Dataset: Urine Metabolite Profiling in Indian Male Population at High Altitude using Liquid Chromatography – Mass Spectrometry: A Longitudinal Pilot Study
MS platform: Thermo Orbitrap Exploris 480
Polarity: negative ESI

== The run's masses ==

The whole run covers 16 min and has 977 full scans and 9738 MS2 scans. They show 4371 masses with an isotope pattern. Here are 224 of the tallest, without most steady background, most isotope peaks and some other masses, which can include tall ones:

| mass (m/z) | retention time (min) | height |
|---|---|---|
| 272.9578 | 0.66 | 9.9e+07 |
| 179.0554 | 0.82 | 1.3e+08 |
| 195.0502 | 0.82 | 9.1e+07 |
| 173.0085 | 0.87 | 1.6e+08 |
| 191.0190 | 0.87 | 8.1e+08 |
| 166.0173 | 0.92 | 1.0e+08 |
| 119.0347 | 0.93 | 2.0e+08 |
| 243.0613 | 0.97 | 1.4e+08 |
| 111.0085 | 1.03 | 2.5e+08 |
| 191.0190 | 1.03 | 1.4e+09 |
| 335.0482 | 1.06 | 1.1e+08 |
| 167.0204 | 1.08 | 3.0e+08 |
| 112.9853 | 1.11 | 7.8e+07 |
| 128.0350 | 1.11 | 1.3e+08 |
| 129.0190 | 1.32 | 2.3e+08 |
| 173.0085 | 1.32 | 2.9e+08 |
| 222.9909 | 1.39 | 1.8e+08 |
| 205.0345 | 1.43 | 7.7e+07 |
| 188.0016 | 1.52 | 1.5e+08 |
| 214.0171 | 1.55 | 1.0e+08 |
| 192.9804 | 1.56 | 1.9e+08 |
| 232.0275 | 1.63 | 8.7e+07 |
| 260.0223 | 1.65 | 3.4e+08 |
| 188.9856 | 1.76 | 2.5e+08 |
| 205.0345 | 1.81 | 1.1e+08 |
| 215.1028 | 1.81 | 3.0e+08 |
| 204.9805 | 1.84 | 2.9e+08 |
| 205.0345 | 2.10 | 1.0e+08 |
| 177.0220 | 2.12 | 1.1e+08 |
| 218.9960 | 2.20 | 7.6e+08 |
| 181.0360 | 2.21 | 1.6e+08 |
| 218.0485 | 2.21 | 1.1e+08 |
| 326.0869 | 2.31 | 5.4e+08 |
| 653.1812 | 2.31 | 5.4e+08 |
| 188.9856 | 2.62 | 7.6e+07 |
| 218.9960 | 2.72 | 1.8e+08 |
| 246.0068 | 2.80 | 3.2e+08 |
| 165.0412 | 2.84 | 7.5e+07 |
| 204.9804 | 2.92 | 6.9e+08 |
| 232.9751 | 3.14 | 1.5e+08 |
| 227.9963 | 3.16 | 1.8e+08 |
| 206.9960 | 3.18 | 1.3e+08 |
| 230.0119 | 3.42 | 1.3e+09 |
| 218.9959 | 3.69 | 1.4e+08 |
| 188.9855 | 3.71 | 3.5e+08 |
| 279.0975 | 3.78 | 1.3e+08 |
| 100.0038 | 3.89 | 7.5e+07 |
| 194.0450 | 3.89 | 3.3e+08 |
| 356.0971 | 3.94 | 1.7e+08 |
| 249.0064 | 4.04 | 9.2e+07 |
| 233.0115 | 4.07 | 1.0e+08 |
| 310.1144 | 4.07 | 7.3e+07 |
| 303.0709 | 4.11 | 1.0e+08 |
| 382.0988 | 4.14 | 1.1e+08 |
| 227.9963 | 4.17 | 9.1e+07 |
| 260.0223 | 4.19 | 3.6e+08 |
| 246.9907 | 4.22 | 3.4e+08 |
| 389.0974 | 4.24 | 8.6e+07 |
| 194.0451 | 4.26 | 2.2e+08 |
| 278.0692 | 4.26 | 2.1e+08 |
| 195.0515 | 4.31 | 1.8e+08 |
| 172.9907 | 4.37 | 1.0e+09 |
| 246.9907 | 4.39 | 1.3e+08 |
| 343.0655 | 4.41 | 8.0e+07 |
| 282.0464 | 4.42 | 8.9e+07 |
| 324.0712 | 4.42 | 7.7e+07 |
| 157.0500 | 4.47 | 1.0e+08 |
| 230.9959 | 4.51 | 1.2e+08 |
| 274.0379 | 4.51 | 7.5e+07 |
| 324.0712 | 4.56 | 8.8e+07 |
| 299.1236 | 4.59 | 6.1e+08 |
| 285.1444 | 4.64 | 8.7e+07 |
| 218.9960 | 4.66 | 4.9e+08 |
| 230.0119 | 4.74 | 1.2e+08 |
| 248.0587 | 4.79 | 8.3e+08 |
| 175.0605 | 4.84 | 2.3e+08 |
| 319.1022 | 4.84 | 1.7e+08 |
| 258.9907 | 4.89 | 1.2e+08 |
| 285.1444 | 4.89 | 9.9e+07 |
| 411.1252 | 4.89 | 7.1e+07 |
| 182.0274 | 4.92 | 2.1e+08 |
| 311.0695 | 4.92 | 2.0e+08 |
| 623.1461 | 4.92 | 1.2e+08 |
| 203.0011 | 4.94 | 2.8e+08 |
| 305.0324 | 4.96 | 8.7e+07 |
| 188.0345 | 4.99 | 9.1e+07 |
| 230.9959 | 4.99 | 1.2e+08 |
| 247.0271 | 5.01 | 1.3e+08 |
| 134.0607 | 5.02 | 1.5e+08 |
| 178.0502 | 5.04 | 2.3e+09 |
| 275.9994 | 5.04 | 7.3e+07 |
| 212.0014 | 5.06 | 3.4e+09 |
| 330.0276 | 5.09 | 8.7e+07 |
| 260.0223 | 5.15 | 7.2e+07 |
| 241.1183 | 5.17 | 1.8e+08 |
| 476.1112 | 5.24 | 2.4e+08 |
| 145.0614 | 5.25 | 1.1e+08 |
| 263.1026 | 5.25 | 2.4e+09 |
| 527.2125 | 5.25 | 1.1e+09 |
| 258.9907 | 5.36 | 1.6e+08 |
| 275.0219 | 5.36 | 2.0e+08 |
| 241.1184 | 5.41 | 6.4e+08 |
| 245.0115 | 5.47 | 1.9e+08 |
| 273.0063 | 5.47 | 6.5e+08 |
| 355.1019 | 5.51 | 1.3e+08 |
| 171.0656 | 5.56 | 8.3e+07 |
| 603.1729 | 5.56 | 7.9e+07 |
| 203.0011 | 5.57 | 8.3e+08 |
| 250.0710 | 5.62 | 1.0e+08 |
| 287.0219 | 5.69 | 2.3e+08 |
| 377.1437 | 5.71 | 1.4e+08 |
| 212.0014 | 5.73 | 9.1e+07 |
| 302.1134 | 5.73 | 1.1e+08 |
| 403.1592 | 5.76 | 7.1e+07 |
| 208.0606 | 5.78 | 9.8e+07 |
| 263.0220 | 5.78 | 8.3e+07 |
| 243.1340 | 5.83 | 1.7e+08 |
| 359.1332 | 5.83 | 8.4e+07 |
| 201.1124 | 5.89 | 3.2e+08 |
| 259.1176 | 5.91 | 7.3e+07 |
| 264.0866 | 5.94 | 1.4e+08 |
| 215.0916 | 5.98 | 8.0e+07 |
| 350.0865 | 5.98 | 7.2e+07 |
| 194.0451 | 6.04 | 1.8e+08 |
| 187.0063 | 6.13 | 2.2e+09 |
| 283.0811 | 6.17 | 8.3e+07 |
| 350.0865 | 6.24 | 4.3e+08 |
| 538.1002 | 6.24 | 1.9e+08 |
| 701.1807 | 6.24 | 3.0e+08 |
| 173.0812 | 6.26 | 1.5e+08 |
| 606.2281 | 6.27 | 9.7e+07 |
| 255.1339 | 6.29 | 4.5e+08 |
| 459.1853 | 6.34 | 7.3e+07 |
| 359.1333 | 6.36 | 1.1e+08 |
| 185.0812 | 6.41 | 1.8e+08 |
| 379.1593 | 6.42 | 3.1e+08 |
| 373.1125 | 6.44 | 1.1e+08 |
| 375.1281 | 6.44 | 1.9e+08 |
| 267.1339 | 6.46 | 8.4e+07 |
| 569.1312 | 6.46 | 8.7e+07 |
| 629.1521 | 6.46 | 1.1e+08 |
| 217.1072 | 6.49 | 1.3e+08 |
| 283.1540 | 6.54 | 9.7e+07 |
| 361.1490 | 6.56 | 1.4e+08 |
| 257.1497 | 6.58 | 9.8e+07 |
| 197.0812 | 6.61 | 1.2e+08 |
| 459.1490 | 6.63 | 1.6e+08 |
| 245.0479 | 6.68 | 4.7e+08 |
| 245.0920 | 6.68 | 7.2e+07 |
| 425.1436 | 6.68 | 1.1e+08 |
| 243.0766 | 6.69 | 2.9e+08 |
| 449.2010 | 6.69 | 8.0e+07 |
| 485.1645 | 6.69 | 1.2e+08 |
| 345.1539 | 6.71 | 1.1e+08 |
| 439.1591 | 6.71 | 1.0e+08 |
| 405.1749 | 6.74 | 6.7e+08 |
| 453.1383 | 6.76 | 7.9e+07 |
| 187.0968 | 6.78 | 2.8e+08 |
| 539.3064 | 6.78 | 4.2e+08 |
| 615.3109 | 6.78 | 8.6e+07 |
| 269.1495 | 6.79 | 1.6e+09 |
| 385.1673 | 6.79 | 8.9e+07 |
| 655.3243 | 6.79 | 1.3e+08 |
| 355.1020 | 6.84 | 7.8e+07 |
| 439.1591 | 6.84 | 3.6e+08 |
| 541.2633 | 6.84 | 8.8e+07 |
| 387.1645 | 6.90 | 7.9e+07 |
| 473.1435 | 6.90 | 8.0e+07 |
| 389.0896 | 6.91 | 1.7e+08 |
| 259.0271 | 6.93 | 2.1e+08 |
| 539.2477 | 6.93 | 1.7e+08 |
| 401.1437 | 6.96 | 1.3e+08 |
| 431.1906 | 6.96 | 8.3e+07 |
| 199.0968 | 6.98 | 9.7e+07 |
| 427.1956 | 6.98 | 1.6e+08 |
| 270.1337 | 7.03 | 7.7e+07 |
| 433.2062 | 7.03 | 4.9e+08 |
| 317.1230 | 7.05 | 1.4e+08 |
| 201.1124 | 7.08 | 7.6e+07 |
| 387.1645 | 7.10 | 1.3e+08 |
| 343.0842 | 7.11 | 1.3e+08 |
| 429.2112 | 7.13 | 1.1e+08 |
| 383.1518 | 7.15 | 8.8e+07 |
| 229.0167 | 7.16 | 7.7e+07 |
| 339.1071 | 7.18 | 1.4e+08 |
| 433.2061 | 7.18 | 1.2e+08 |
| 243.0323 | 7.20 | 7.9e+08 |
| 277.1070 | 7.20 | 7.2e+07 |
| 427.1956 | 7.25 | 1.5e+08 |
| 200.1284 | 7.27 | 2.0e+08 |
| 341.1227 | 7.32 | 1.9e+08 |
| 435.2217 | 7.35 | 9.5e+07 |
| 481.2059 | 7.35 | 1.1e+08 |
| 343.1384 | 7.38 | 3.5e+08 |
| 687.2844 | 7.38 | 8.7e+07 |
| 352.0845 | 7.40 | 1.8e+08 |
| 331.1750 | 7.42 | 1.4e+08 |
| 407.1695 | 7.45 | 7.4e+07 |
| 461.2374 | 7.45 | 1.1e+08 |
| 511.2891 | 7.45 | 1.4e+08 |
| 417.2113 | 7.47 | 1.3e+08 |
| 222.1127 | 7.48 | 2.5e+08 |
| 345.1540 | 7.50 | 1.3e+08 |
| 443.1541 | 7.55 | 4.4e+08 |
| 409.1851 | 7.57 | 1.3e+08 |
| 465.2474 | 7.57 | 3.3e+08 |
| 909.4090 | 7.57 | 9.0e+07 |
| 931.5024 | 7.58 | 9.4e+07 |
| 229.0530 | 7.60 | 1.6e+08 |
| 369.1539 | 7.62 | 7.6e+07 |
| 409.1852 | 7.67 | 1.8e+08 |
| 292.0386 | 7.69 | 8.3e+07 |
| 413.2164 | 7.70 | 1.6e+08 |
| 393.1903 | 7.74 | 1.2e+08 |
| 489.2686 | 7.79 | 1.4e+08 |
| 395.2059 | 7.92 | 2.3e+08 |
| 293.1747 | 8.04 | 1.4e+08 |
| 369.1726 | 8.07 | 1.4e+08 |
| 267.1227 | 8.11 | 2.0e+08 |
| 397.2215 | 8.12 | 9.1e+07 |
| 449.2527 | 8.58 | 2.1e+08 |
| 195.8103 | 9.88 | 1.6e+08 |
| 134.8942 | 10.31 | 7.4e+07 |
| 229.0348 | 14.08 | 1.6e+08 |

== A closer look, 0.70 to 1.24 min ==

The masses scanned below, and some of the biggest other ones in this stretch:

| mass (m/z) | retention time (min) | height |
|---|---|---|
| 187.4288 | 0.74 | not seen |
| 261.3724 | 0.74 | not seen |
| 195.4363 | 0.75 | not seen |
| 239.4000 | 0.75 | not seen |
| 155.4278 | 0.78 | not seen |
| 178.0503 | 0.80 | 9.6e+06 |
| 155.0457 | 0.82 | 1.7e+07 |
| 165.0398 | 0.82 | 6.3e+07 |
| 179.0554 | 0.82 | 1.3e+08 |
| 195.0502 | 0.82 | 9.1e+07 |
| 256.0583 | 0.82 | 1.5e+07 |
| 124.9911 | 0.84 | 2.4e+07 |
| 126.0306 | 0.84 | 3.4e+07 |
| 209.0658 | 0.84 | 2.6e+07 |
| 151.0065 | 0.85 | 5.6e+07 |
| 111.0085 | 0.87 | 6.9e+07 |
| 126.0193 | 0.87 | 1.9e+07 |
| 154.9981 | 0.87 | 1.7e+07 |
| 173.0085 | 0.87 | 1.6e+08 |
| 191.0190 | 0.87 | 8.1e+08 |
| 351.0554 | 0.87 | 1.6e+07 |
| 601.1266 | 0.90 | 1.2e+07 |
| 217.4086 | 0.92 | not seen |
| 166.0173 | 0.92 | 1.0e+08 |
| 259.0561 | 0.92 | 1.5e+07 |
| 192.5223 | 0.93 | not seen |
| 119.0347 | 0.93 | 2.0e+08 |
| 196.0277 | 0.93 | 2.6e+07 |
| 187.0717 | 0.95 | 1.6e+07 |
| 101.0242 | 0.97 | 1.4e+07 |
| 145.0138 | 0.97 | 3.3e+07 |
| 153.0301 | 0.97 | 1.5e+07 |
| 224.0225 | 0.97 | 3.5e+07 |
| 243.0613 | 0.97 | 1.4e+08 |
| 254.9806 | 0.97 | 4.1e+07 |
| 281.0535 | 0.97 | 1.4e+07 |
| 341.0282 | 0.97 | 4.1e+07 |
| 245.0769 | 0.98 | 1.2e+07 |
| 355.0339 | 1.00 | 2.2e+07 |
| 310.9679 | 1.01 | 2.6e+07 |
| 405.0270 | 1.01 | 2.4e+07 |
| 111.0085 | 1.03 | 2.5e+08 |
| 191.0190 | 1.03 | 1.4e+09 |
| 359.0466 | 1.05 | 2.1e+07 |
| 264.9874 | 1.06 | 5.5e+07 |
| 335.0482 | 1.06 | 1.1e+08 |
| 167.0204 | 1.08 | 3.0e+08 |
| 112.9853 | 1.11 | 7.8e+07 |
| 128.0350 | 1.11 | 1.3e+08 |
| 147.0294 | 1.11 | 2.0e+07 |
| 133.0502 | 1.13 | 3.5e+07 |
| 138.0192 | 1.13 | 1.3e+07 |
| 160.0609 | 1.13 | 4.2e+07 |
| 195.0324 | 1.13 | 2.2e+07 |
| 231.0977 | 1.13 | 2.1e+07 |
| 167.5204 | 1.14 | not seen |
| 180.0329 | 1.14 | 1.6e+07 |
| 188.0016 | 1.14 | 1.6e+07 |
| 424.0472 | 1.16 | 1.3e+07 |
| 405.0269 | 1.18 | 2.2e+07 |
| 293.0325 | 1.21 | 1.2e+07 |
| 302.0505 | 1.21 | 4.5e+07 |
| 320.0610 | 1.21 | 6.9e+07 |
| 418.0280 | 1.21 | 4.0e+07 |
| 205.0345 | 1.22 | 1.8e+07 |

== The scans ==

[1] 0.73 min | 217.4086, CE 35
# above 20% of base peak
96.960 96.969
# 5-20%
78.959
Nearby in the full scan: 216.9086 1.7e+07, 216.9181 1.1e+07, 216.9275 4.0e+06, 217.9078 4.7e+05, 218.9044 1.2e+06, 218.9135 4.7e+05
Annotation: Likely inorganic or metal-containing ion.

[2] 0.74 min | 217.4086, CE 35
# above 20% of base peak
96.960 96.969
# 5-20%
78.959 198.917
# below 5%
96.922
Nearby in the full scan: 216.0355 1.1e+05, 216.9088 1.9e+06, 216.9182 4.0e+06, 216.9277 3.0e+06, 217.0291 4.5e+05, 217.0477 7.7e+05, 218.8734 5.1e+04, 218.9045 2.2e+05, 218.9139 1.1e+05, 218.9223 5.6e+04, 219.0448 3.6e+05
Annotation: Likely inorganic or metal-containing ion.

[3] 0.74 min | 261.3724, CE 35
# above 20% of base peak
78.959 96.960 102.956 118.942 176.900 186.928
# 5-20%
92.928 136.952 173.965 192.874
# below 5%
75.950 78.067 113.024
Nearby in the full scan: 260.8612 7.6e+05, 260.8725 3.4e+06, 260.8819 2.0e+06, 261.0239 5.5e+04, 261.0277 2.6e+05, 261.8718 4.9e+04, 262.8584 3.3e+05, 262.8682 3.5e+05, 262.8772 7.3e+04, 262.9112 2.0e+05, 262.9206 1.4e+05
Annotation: Likely inorganic or metal-containing ion.

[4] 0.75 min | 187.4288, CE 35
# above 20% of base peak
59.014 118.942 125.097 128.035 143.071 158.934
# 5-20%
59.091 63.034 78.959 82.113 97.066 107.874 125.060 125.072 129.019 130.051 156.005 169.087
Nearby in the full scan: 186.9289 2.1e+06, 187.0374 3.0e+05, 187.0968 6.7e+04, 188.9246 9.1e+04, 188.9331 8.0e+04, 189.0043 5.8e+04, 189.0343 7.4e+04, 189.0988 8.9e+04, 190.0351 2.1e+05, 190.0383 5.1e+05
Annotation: No annotation.

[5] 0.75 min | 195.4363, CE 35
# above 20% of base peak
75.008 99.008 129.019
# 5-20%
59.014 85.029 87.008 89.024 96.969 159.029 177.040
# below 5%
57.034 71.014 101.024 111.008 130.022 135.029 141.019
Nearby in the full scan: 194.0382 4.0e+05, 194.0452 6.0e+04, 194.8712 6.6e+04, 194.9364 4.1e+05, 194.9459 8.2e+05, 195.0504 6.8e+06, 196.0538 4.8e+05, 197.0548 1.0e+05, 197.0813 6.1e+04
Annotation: No annotation.

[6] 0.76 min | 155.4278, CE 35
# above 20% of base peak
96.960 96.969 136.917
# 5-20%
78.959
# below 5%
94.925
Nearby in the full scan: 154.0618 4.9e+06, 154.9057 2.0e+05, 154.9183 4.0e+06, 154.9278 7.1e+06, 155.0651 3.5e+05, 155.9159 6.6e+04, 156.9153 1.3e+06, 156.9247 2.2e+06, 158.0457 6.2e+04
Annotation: Likely inorganic or metal-containing ion.

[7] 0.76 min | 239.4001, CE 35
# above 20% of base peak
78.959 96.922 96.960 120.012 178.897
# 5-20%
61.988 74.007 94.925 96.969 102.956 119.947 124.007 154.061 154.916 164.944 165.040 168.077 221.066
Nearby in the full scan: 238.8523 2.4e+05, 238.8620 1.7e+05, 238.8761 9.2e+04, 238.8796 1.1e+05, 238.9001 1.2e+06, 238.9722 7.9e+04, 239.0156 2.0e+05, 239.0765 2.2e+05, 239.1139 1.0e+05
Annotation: No confident match or formula.

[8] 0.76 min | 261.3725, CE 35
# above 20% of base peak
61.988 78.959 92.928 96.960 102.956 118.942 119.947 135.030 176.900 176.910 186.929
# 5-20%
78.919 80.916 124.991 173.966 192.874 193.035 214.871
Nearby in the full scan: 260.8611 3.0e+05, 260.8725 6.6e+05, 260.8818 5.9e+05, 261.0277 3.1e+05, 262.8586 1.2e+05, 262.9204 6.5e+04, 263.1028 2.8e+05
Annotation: Likely inorganic or metal-containing ion. This scan alone may not settle the call.

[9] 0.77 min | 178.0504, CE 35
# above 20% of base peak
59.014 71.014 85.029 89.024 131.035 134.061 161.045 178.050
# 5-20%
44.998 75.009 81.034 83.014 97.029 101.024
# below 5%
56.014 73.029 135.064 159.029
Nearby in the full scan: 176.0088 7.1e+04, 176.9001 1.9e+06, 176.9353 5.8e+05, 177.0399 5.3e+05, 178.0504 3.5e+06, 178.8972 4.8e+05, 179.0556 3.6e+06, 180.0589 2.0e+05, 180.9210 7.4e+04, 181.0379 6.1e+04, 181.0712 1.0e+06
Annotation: Precursor loses CO2 to 134.061. Low-mass fragments fit 97.029 C5H5O2-, 85.029 C4H5O2-, 83.014 C4H3O2-, 81.034 C5H5O-, 71.014 C3H3O2-, 59.014 C2H3O2-.

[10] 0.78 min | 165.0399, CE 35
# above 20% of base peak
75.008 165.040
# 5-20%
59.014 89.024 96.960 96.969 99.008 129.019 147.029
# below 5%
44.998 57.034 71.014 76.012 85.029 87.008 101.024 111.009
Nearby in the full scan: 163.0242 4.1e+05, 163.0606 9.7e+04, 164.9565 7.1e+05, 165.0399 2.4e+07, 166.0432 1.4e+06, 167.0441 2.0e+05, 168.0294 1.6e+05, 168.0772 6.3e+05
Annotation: Likely Xylonic acid, O=C(O)C(O)C(O)C(O)CO (C5H10O6, [M-H]-).
Annotated peaks:
- 165.040: C5H9O6- (precursor)
- 147.029: C5H7O5- (H2O lost)
- 129.019: C5H5O4- (2 H2O lost)
- 99.008: C4H3O3-
- 89.024: C3H5O3- (C2H4O3 lost)
- 75.008: C2H3O3- (C3H6O3 lost)
- 59.014: C2H3O2- acetate or sugar cross-ring ion
- 57.034: C3H5O-
Chance of each structure for C5H10O6 [M-H]-:
- 77% Xylonic acid, O=C(O)C(O)C(O)C(O)CO
- 23% not listed

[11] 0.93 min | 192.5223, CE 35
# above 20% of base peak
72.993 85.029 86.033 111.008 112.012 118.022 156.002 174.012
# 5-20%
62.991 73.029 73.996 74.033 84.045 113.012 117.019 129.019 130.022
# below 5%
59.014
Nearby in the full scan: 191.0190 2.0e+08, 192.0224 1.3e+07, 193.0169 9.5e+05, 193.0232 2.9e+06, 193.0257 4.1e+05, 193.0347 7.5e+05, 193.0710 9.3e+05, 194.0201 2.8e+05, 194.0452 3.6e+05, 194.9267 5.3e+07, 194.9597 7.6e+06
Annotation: No confident match or formula.

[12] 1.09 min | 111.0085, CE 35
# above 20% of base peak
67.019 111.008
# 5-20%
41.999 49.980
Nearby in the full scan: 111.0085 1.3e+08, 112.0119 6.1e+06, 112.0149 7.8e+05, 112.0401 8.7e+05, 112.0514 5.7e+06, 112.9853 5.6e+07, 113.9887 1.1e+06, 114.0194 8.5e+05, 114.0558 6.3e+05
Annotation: Likely formula C5H4O3 ([M-H]-, ion C5H3O3-).
Annotated peaks:
- 111.008: C5H3O3- (precursor)
- 67.019: C4H3O- (CO2 lost)
Chance of each structure for C5H4O3 [M-H]-:
- 8% 3-Furoic acid, O=C(O)c1ccoc1
- 7% 2-Furoic acid, O=C(O)c1ccco1
- 5% Itaconic anhydride, C=C1CC(=O)OC1=O
- 80% not listed

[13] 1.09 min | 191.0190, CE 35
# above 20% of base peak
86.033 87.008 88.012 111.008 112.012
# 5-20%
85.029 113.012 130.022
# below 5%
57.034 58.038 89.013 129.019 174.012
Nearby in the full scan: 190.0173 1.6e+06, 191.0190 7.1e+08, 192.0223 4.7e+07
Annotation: Composition C6H7O7-; not identified further. Some main peaks are unassigned, so the spectrum may be mixed.

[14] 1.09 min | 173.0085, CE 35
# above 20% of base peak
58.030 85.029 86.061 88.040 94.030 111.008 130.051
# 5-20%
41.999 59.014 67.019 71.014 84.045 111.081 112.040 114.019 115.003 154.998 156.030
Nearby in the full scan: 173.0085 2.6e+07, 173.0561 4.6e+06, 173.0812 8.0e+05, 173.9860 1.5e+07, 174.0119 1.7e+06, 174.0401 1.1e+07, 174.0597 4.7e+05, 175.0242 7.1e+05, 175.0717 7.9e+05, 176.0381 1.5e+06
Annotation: Likely formula C6H6O6 ([M-H]-, ion C6H5O6-). Some main peaks are unassigned, so the spectrum may be mixed.

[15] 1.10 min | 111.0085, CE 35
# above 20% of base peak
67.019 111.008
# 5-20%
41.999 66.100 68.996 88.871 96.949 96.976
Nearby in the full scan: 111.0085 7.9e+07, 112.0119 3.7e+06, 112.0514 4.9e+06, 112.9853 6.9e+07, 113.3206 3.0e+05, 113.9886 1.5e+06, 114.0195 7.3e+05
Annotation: Appears at about the same time as scan 13, whose fragments include this mass, so it may be a piece broken off in the ion source. From this scan alone: Likely formula C5H4O3 ([M-H]-, ion C5H3O3-).
Annotated peaks:
- 111.008: C5H3O3- (precursor)
- 67.019: C4H3O- (CO2 lost)
Chance of each structure for C5H4O3 [M-H]-:
- 6% 3-Furoic acid, O=C(O)c1ccoc1
- 5% 4-hydroxy-5-methylidenefuran-2-one, C=C1OC(=O)C=C1O
- 4% 2-Furoic acid, O=C(O)c1ccco1
- 85% not listed

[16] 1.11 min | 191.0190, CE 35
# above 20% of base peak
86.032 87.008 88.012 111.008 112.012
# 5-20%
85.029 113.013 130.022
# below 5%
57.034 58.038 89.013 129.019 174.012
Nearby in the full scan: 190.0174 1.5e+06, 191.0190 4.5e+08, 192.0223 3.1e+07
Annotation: Composition C6H7O7-; not identified further. Some main peaks are unassigned, so the spectrum may be mixed.

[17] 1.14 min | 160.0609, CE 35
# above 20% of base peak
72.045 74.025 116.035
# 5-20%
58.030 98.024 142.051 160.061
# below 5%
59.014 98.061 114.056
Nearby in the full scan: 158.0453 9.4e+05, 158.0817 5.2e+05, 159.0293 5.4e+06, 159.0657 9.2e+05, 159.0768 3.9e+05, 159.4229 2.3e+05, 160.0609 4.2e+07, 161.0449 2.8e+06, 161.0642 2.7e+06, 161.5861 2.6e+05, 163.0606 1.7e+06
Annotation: Likely N-acetyl-threonine, CC(=O)NC(C(=O)O)C(C)O (C6H11NO4, [M-H]-).
Annotated peaks:
- 160.061: C6H10NO4- (precursor)
- 142.051: C6H8NO3- (H2O lost)
- 116.035: C4H6NO3- (C2H4O lost)
- 98.024: C4H4NO2- (C2H6O2 lost)
- 74.025: C2H4NO2- glycinate
- 72.045: C3H6NO- (C3H4O3 lost)
- 58.030: C2H4NO-
Chance of each structure for C6H11NO4 [M-H]-:
- 82% N-acetyl-threonine, CC(=O)NC(C(=O)O)C(C)O
- 18% not listed

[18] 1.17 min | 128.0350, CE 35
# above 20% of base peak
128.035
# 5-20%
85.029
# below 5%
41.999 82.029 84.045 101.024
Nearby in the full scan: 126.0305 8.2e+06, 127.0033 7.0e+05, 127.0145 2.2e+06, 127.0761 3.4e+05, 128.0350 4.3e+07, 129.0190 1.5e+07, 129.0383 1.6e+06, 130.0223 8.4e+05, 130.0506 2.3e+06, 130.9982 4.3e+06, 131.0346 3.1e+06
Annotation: Composition C5H6NO3-; not identified further. May be an in-source fragment.
Annotated peaks:
- 128.035: C5H6NO3- (precursor)
- 101.024: C4H5O3- (HCN lost)
- 85.029: C4H5O2- (HNCO lost)
- 84.045: C4H6NO- (CO2 lost)
- 82.029: C4H4NO- (CH2O2 lost)
- 41.999: CNO- (C4H6O2 lost)

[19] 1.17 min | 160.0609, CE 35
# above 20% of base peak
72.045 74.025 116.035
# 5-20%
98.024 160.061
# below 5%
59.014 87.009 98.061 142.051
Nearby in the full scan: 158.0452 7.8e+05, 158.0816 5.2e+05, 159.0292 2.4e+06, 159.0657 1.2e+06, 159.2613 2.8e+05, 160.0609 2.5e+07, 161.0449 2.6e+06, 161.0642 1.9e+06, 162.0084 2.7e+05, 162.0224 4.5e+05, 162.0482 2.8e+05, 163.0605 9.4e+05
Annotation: Likely N-acetyl-threonine, CC(=O)NC(C(=O)O)C(C)O (C6H11NO4, [M-H]-). Class: Carboxylic acids and derivatives.
Annotated peaks:
- 160.061: C6H10NO4- (precursor)
- 116.035: C4H6NO3- (C2H4O lost)
- 98.024: C4H4NO2- (C2H6O2 lost)
- 74.025: C2H4NO2- glycinate
- 72.045: C3H6NO- (C3H4O3 lost)
Chance of each structure for C6H11NO4 [M-H]-:
- 82% N-acetyl-threonine, CC(=O)NC(C(=O)O)C(C)O
- 18% not listed

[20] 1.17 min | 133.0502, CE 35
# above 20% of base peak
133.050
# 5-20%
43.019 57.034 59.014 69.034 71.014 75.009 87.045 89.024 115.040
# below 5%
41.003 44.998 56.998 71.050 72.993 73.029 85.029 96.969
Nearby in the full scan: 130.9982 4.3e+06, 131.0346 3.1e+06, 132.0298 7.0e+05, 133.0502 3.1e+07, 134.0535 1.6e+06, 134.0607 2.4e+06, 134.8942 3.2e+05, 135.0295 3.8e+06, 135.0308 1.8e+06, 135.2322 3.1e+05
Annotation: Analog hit: Mevalonate | CC(O)(CCO)CC(=O)O | [M-H]- | delta -14.0157 | -CH2. Formula C5H10O4, [M-H]-. Reads as one CH2 fewer (demethylated form or lower homolog). The scaffold is a hypothesis.
Annotated peaks:
- 133.050: C5H9O4- (precursor)
- 115.040: C5H7O3- (H2O lost)
- 87.045: C4H7O2- (CH2O2 lost)
- 85.029: C4H5O2- (CH4O2 lost)
- 75.009: C2H3O3- (C3H6O lost)
- 73.029: C3H5O2- (C2H4O2 lost)
- 72.993: C2HO3- (C3H8O lost)
- 71.050: C4H7O- (CH2O3 lost)
- 71.014: C3H3O2- (C2H6O2 lost)
- 69.034: C4H5O- (CH2O2 + H2O lost)
- 59.014: C2H3O2- (C3H6O2 lost)
- 57.034: C3H5O- (C2H4O3 lost)
- 56.998: C2HO2- (C3H8O2 lost)
- 44.998: CHO2- (C4H8O2 lost)
- 43.019: C2H3O- (C3H6O3 lost)

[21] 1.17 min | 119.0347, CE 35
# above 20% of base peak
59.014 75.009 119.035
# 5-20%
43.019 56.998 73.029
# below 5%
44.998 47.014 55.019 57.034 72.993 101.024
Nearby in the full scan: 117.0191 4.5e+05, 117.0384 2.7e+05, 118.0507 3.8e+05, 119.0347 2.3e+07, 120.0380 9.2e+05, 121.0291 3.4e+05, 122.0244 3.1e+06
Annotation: Composition C4H7O4-; not identified further.
Annotated peaks:
- 119.035: C4H7O4- (precursor)
- 101.024: C4H5O3- (H2O lost)
- 75.009: C2H3O3- (C2H4O lost)
- 73.029: C3H5O2- (CH2O2 lost)
- 72.993: C2HO3- (C2H6O lost)
- 59.014: C2H3O2- (C2H4O2 lost)
- 57.034: C3H5O- (CH2O3 lost)
- 56.998: C2HO2- (C2H6O2 lost)
- 44.998: CHO2- (C3H6O2 lost)
- 43.019: C2H3O- (C2H4O3 lost)

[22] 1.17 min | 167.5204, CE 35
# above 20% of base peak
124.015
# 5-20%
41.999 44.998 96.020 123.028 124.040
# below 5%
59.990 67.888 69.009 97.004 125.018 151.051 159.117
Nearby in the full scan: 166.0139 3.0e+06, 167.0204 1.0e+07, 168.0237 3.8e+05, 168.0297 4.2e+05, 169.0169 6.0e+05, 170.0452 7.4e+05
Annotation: Unknown.

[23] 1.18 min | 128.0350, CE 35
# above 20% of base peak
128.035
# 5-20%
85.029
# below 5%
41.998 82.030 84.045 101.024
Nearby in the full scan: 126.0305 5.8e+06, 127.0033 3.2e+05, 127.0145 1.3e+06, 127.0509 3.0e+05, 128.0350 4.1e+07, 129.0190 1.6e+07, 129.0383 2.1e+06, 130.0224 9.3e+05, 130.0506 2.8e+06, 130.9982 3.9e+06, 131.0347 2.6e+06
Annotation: Composition C5H6NO3-; not identified further. May be an in-source fragment.
Annotated peaks:
- 128.035: C5H6NO3- (precursor)
- 101.024: C4H5O3- (HCN lost)
- 85.029: C4H5O2- (HNCO lost)
- 84.045: C4H6NO- (CO2 lost)
- 82.030: C4H4NO- (CH2O2 lost)
- 41.998: CNO- (C4H6O2 lost)

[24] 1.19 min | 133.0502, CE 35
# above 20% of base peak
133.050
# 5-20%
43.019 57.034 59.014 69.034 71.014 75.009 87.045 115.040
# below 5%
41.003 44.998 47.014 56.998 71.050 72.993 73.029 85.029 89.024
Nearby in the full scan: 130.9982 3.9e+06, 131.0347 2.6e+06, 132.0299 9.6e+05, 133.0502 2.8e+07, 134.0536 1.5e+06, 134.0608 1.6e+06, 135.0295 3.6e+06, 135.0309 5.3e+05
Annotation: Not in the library, but it fragments like Mevalonate (CC(O)(CCO)CC(=O)O) offset by -14.0157 = -CH2. So [M-H]- of C5H10O4. Reads as one CH2 fewer (demethylated form or lower homolog). The formula is firmer than the structure.
Annotated peaks:
- 133.050: C5H9O4- (precursor)
- 115.040: C5H7O3- (H2O lost)
- 87.045: C4H7O2- (CH2O2 lost)
- 85.029: C4H5O2- (CH4O2 lost)
- 75.009: C2H3O3- (C3H6O lost)
- 73.029: C3H5O2- (C2H4O2 lost)
- 72.993: C2HO3- (C3H8O lost)
- 71.050: C4H7O- (CH2O3 lost)
- 71.014: C3H3O2- (C2H6O2 lost)
- 69.034: C4H5O- (CH2O2 + H2O lost)
- 59.014: C2H3O2- (C3H6O2 lost)
- 57.034: C3H5O- (C2H4O3 lost)
- 56.998: C2HO2- (C3H8O2 lost)
- 44.998: CHO2- (C4H8O2 lost)
- 43.019: C2H3O- (C3H6O3 lost)

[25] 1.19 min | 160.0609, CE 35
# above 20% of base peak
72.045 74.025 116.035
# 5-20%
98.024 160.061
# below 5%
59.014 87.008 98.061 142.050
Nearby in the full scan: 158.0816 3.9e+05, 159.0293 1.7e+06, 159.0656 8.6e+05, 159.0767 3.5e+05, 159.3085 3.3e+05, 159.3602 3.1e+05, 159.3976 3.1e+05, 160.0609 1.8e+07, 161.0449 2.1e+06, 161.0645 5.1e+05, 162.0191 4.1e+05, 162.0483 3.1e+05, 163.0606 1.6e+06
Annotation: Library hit: CC(=O)NC(C(=O)O)C(C)O; C6H11NO4; [M-H]-.
Annotated peaks:
- 160.061: C6H10NO4- (precursor)
- 116.035: C4H6NO3- (C2H4O lost)
- 98.024: C4H4NO2- (C2H6O2 lost)
- 74.025: C2H4NO2- glycinate
- 72.045: C3H6NO- (C3H4O3 lost)

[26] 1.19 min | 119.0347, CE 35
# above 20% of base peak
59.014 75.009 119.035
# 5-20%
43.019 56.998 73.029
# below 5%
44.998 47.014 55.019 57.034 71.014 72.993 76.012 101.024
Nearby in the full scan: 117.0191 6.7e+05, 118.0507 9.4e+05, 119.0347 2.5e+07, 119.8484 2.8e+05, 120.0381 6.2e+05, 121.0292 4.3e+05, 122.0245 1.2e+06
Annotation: Composition C4H7O4-; not identified further.
Annotated peaks:
- 119.035: C4H7O4- (precursor)
- 101.024: C4H5O3- (H2O lost)
- 75.009: C2H3O3- (C2H4O lost)
- 73.029: C3H5O2- (CH2O2 lost)
- 72.993: C2HO3- (C2H6O lost)
- 59.014: C2H3O2- (C2H4O2 lost)
- 56.998: C2HO2- (C2H6O2 lost)
- 47.014: CH3O2- (C3H4O2 lost)
- 44.998: CHO2- (C3H6O2 lost)
- 43.019: C2H3O- (C2H4O3 lost)

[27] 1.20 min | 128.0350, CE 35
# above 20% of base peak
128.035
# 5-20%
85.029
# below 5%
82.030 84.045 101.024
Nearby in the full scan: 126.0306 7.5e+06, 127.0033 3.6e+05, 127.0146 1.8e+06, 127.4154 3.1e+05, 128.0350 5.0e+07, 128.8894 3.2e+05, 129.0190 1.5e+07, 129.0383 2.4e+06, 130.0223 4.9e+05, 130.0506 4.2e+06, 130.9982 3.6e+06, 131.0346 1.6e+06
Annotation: Composition C5H6NO3-; not identified further. May be an in-source fragment.
Annotated peaks:
- 128.035: C5H6NO3- (precursor)
- 101.024: C4H5O3- (HCN lost)
- 85.029: C4H5O2- (HNCO lost)
- 84.045: C4H6NO- (CO2 lost)
- 82.030: C4H4NO- (CH2O2 lost)

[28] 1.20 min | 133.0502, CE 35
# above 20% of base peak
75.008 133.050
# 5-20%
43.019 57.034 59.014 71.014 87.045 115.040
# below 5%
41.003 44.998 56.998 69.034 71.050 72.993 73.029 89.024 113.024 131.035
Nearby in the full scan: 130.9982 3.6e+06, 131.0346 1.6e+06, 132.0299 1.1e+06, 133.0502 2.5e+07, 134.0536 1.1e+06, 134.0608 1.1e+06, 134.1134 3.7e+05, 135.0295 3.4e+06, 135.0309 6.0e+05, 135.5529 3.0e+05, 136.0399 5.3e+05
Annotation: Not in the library, but it fragments like Mevalonate (CC(O)(CCO)CC(=O)O) offset by -14.0157 = -CH2. So [M-H]- of C5H10O4. Reads as one CH2 fewer (demethylated form or lower homolog). Treat the relationship as a lead only.
Annotated peaks:
- 133.050: C5H9O4- (precursor)
- 115.040: C5H7O3- (H2O lost)
- 87.045: C4H7O2- (CH2O2 lost)
- 75.008: C2H3O3- (C3H6O lost)
- 73.029: C3H5O2- (C2H4O2 lost)
- 72.993: C2HO3- (C3H8O lost)
- 71.050: C4H7O- (CH2O3 lost)
- 71.014: C3H3O2- (C2H6O2 lost)
- 69.034: C4H5O- (CH2O2 + H2O lost)
- 59.014: C2H3O2- (C3H6O2 lost)
- 57.034: C3H5O- (C2H4O3 lost)
- 56.998: C2HO2- (C3H8O2 lost)
- 44.998: CHO2- (C4H8O2 lost)
- 43.019: C2H3O- (C3H6O3 lost)

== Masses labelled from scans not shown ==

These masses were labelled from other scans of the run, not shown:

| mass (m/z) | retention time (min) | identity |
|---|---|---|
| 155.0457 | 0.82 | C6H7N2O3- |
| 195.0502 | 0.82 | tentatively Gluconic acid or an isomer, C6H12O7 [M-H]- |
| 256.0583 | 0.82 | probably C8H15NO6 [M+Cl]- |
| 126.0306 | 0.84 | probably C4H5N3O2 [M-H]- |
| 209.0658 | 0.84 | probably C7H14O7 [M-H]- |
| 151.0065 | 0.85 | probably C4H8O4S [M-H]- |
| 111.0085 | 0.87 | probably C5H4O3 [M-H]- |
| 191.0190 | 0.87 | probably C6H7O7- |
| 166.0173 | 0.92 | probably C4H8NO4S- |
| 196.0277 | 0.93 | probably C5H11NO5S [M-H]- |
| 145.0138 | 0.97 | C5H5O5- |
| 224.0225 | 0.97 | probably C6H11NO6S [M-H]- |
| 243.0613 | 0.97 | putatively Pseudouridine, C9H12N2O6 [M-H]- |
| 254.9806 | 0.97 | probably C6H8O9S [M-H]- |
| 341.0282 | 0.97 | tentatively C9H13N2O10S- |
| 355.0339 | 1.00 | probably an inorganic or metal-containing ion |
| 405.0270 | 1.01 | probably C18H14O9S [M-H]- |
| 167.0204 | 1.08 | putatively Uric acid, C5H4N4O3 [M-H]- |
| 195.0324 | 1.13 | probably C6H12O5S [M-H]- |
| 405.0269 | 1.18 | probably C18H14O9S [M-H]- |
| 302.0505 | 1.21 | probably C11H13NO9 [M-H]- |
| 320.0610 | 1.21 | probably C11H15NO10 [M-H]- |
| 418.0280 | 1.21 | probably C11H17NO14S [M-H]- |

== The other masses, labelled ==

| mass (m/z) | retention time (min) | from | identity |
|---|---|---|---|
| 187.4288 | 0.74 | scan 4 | no label |
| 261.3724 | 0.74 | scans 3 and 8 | probably an inorganic or metal-containing ion (not in the survey scan, so doubtful) |
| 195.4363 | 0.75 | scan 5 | no label |
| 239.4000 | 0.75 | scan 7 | no label |
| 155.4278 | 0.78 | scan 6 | probably an inorganic or metal-containing ion (not in the survey scan, so doubtful) |
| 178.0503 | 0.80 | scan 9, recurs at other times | no label (perhaps background, or a peak's tail) |
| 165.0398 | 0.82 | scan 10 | likely Xylonic acid, C5H10O6 [M-H]- |
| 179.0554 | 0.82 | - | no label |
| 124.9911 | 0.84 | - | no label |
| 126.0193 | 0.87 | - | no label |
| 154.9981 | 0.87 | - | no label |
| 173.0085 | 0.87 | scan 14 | probably C6H6O6 [M-H]- (the spectrum may be mixed) |
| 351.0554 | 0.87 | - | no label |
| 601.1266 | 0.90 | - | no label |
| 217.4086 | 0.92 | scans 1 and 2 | probably an inorganic or metal-containing ion (not in the survey scan, so doubtful) |
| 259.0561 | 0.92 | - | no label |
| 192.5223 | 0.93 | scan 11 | no label |
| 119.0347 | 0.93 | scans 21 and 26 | C4H7O4- |
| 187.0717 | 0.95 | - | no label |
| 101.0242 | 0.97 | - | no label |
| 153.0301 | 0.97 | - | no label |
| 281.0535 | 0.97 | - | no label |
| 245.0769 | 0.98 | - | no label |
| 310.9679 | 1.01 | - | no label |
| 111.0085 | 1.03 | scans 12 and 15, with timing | C5H3O3-, probably an in-source fragment of the molecule that gives 191.0190 (C6H7O7-) |
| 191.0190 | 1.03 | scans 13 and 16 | probably C6H7O7- (the spectrum may be mixed) |
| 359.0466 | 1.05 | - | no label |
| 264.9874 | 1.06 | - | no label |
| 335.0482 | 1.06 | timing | probably [2M-H]- of the molecule that gives 167.0204 (putatively Uric acid) |
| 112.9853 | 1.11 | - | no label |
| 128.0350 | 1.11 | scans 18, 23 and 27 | C5H6NO3- |
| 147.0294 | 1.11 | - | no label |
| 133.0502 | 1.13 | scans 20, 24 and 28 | probably C5H10O4 [M-H]- |
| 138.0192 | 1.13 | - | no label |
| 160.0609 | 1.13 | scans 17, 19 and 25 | likely N-acetyl-threonine, C6H11NO4 [M-H]- |
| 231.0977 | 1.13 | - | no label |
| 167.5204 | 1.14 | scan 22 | no label |
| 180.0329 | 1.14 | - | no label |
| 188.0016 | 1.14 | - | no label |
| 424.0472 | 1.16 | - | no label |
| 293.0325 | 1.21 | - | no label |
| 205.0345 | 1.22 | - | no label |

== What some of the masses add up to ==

- At 1.08 min, 2 masses probably come from one molecule, putatively Uric acid (C5H4N4O3): 167.0204 [M-H]- and 335.0482 [2M-H]-.